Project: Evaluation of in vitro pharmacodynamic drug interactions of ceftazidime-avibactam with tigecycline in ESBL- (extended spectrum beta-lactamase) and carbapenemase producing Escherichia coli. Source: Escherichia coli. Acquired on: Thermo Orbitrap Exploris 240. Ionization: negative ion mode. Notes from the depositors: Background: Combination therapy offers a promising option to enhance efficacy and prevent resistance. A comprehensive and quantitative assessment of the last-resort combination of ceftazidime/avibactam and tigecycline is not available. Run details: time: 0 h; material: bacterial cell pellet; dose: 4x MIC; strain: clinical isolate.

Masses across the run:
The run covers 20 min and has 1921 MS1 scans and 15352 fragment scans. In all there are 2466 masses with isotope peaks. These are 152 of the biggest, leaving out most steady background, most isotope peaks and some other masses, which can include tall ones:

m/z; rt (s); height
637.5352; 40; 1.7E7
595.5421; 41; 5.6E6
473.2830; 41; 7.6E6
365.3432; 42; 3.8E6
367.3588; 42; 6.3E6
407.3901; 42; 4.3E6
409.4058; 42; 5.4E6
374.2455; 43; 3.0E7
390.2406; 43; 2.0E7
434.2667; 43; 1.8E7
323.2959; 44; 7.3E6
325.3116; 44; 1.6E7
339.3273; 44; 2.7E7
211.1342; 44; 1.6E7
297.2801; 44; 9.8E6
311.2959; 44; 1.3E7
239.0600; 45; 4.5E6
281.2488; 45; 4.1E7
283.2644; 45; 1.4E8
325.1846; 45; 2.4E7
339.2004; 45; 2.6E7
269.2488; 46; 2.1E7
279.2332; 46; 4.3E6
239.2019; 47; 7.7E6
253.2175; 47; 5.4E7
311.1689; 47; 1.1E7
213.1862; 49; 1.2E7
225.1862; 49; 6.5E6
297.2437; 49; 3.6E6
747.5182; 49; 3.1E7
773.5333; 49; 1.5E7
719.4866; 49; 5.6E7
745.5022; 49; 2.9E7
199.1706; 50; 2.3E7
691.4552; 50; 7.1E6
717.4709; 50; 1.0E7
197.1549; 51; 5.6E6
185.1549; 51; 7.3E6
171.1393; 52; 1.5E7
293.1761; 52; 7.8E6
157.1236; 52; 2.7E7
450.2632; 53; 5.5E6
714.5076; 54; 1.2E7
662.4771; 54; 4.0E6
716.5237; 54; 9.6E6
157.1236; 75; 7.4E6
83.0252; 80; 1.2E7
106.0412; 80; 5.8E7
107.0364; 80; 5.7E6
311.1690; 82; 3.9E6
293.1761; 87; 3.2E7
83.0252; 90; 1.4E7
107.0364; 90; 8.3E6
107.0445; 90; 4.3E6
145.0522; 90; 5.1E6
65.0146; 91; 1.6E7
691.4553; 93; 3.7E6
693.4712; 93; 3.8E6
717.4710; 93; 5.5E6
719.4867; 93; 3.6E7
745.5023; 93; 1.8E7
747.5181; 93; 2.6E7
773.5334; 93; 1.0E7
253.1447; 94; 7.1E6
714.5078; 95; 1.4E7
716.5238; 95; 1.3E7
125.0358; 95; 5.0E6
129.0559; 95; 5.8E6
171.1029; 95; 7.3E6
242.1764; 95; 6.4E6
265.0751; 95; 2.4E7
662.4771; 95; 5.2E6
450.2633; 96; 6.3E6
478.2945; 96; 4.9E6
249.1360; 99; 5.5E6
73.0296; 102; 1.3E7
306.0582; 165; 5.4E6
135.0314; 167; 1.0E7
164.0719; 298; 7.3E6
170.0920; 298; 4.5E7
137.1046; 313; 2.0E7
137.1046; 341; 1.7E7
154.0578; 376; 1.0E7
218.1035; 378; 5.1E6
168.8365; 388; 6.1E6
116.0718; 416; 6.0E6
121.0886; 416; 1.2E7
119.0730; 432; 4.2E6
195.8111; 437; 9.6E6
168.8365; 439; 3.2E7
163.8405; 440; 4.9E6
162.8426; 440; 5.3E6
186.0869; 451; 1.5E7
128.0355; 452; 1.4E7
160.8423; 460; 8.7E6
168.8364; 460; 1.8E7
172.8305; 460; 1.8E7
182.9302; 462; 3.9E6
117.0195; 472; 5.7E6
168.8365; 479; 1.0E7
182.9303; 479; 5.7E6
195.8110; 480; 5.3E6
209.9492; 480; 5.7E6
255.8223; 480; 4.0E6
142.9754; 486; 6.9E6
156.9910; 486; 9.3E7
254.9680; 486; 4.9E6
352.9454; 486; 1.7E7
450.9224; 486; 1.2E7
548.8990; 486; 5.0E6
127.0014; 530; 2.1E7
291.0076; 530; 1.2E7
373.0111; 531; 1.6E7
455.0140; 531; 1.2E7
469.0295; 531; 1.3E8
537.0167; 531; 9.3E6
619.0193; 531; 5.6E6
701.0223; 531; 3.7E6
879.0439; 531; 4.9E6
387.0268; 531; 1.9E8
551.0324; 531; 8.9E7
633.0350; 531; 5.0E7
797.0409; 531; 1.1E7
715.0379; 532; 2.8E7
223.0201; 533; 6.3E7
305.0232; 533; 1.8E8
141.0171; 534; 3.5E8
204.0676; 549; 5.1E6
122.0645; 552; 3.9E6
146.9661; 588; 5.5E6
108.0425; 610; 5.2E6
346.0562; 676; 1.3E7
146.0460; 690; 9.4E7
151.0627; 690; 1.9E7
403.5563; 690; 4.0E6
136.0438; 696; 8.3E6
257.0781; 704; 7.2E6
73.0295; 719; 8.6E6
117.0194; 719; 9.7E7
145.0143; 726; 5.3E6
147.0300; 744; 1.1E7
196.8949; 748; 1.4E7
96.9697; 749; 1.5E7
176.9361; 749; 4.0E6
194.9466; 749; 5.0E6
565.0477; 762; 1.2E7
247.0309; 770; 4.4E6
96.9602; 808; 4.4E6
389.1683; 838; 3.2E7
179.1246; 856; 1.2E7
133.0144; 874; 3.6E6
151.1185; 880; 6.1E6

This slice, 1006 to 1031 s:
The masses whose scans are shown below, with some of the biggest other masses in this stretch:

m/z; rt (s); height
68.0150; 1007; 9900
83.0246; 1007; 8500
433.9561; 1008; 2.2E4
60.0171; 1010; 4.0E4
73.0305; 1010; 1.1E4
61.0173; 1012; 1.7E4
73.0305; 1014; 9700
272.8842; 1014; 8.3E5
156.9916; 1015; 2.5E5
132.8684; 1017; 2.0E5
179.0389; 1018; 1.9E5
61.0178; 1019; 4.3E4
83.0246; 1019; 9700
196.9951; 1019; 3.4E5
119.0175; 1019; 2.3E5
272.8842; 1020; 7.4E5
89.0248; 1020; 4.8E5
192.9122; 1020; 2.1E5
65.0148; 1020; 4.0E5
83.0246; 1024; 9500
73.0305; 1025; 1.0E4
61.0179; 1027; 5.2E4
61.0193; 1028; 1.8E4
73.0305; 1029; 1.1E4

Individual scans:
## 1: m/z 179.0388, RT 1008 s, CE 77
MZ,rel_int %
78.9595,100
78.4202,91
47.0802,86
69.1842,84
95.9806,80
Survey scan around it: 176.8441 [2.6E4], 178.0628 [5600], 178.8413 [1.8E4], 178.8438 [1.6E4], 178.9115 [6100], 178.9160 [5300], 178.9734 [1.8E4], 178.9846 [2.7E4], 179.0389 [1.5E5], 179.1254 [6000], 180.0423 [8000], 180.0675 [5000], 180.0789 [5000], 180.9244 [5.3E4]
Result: Ion formula probably C6H11O4S-. This scan alone may not settle the call. Some main peaks are unassigned, so the spectrum may be mixed.

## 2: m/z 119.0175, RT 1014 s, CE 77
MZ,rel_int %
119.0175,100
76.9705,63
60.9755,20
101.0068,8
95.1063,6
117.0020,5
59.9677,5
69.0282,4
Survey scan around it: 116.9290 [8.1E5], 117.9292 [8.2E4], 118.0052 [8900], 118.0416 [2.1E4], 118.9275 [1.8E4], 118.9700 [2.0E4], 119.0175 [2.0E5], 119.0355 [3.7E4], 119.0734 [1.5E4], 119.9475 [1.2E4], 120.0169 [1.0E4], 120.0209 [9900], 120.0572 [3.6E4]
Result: Ion formula probably C4H7O2S-. (p = 0.51). Likely class: Sulfonyls.
Fragment ions: 60.9755 CHOS- (loss of C3H6O); 76.9705 CHO2S- (loss of C3H6); 101.0068 C4H5OS- (loss of H2O); 119.0175 precursor

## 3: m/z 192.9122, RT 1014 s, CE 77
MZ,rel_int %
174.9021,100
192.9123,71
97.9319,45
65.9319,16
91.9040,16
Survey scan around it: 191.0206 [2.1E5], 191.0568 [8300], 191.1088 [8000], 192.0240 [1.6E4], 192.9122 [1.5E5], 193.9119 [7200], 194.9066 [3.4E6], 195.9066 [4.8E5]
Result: Reads as inorganic or metal-containing ion. (p = 0.65)

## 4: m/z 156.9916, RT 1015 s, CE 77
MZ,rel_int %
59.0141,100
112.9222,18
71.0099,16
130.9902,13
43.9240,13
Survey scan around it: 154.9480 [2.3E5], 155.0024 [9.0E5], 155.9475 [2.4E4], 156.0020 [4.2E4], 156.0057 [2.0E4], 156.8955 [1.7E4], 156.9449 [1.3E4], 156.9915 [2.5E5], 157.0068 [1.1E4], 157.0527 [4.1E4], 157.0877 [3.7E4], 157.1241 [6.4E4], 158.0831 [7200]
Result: Precursor loses H3PO4 to 59.0141.

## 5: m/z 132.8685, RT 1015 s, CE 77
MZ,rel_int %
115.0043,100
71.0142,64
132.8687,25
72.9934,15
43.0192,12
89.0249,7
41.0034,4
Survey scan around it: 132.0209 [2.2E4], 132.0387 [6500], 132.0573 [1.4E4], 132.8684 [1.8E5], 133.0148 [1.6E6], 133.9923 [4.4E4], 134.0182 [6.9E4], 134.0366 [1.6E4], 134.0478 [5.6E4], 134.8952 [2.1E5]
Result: Unassigned. The spectrum may be mixed.

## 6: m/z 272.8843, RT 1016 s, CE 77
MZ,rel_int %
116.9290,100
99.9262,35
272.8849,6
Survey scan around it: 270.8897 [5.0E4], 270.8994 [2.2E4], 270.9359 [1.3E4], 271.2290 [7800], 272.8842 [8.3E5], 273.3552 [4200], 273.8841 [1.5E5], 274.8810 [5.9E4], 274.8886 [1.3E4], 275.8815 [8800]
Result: Reads as inorganic or metal-containing ion. This scan alone may not settle the call. (p = 0.77)

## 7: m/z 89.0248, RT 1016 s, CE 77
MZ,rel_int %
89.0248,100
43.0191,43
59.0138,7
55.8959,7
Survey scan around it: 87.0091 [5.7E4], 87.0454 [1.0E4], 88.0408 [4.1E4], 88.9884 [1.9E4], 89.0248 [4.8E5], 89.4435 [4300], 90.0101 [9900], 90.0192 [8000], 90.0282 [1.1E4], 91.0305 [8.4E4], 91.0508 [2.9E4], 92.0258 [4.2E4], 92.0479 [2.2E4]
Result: Ion formula probably C3H5O3-. (p = 0.54).
Fragment ions: 43.0191 C2H3O- (loss of CH2O2); 59.0138 C2H3O2- (loss of CH2O); 89.0248 precursor

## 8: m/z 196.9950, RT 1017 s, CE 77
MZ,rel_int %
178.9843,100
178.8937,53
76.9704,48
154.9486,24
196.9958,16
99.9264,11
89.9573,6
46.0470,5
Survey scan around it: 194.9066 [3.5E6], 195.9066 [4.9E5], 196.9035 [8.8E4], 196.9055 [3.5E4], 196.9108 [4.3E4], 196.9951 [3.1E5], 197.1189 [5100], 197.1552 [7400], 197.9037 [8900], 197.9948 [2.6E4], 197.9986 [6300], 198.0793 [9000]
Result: Reads as inorganic or metal-containing ion. (p = 0.80)

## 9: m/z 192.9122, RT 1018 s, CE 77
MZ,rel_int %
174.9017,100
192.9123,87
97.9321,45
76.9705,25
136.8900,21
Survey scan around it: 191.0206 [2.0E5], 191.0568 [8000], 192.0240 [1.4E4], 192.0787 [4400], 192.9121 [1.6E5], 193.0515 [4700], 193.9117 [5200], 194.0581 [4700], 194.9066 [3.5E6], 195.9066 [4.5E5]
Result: Reads as inorganic or metal-containing ion. This scan alone may not settle the call. (p = 0.77)

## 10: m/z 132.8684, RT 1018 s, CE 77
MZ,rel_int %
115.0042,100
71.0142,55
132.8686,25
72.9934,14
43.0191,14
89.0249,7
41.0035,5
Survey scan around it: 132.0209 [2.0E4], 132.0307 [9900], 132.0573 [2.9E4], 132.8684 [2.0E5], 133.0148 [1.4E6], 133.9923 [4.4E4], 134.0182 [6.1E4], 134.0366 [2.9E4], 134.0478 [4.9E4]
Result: Unassigned. The spectrum may be mixed.

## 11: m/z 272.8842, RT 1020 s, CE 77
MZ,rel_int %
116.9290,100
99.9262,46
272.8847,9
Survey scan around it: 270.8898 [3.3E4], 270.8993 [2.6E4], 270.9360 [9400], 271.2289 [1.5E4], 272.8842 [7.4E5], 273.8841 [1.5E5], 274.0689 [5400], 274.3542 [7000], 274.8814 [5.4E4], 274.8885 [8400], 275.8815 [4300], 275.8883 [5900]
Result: Reads as inorganic or metal-containing ion. This scan alone may not settle the call. (p = 0.78)

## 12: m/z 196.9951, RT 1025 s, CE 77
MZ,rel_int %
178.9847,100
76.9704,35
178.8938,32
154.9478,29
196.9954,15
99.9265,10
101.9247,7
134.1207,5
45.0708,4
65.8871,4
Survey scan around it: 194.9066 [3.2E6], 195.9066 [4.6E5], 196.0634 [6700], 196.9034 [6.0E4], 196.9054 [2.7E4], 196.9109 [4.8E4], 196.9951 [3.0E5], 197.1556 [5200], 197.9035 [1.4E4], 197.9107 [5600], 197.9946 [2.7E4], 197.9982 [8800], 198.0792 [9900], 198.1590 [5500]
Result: Reads as inorganic or metal-containing ion. (p = 0.80)

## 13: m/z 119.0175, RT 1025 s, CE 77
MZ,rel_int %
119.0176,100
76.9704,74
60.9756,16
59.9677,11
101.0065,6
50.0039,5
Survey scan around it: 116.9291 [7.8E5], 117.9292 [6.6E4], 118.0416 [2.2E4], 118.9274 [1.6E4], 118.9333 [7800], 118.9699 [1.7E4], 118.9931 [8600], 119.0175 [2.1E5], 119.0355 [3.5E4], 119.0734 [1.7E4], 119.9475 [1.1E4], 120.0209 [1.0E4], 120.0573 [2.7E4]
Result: Ion formula probably C4H7O2S-. (p = 0.51). Likely class: Sulfonyls.
Fragment ions: 60.9756 CHOS- (loss of C3H6O); 76.9704 CHO2S- (loss of C3H6); 101.0065 C4H5OS- (loss of H2O); 119.0176 precursor

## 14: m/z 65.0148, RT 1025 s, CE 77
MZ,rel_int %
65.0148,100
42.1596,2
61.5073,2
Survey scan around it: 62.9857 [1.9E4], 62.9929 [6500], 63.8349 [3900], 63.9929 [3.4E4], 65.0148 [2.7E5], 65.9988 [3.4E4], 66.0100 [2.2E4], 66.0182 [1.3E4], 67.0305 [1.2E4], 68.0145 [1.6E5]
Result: The ion is C3HN2-. This scan alone may not settle the call.

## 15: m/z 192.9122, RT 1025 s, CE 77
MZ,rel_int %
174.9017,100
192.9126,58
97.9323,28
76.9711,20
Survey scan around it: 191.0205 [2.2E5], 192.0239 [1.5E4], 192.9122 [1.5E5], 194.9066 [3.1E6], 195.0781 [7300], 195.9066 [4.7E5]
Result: Reads as inorganic or metal-containing ion. This scan alone may not settle the call. (p = 0.76)

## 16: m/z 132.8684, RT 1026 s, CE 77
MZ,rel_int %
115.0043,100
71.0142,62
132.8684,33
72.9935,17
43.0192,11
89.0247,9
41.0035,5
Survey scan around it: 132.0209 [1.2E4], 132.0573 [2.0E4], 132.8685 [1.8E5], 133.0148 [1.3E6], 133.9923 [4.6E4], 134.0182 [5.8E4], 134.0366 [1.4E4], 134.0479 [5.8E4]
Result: No annotation. The spectrum may be mixed.

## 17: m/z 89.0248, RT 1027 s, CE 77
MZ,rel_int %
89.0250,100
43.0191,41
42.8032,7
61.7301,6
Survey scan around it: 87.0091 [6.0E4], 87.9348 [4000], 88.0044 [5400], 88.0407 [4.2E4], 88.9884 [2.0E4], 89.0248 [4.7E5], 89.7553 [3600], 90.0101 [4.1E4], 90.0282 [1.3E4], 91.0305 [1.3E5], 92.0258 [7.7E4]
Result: The ion is C3H5O3-. This scan alone may not settle the call. (p = 0.98).
Fragment ions: 43.0191 C2H3O- (loss of CH2O2); 89.0250 precursor

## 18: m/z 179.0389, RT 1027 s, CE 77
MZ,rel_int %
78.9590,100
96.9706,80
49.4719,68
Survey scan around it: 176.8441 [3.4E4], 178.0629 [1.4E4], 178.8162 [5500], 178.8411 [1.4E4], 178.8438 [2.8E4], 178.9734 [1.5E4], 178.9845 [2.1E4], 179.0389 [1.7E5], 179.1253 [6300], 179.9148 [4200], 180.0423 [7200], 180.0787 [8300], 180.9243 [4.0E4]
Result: Ion formula probably C6H11O4S-. This scan alone may not settle the call. Some main peaks are unassigned, so the spectrum may be mixed.

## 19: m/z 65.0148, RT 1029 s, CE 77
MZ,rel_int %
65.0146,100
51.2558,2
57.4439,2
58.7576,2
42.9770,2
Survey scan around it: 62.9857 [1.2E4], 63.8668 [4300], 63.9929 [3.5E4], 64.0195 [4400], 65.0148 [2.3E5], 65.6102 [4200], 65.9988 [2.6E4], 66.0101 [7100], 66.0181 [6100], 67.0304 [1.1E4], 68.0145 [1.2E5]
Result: Ion formula probably C3HN2-. This scan alone may not settle the call.

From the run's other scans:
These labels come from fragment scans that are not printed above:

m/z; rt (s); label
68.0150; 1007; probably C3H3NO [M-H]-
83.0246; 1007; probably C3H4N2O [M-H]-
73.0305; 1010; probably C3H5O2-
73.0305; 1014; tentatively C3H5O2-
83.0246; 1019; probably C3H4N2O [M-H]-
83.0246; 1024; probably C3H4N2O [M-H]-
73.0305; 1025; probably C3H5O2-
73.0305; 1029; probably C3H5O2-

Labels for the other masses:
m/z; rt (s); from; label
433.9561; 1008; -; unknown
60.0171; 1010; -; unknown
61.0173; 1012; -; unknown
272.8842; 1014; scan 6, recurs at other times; probably an inorganic or metal-containing ion (perhaps background, or a peak's tail)
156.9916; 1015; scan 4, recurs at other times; unknown (perhaps background, or a peak's tail)
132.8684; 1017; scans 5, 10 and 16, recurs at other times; unknown (perhaps background, or a peak's tail)
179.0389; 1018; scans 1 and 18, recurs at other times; tentatively C6H11O4S- (the spectrum may be mixed) (perhaps background, or a peak's tail)
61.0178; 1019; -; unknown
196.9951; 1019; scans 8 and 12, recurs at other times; probably an inorganic or metal-containing ion (perhaps background, or a peak's tail)
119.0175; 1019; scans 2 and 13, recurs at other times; tentatively C4H7O2S- (perhaps background, or a peak's tail)
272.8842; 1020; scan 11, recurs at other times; probably an inorganic or metal-containing ion (perhaps background, or a peak's tail)
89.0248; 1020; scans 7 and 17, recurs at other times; tentatively C3H5O3- (perhaps background, or a peak's tail)
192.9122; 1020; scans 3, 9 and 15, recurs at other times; probably an inorganic or metal-containing ion (perhaps background, or a peak's tail)
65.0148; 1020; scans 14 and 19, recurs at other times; probably C3HN2- (perhaps background, or a peak's tail)
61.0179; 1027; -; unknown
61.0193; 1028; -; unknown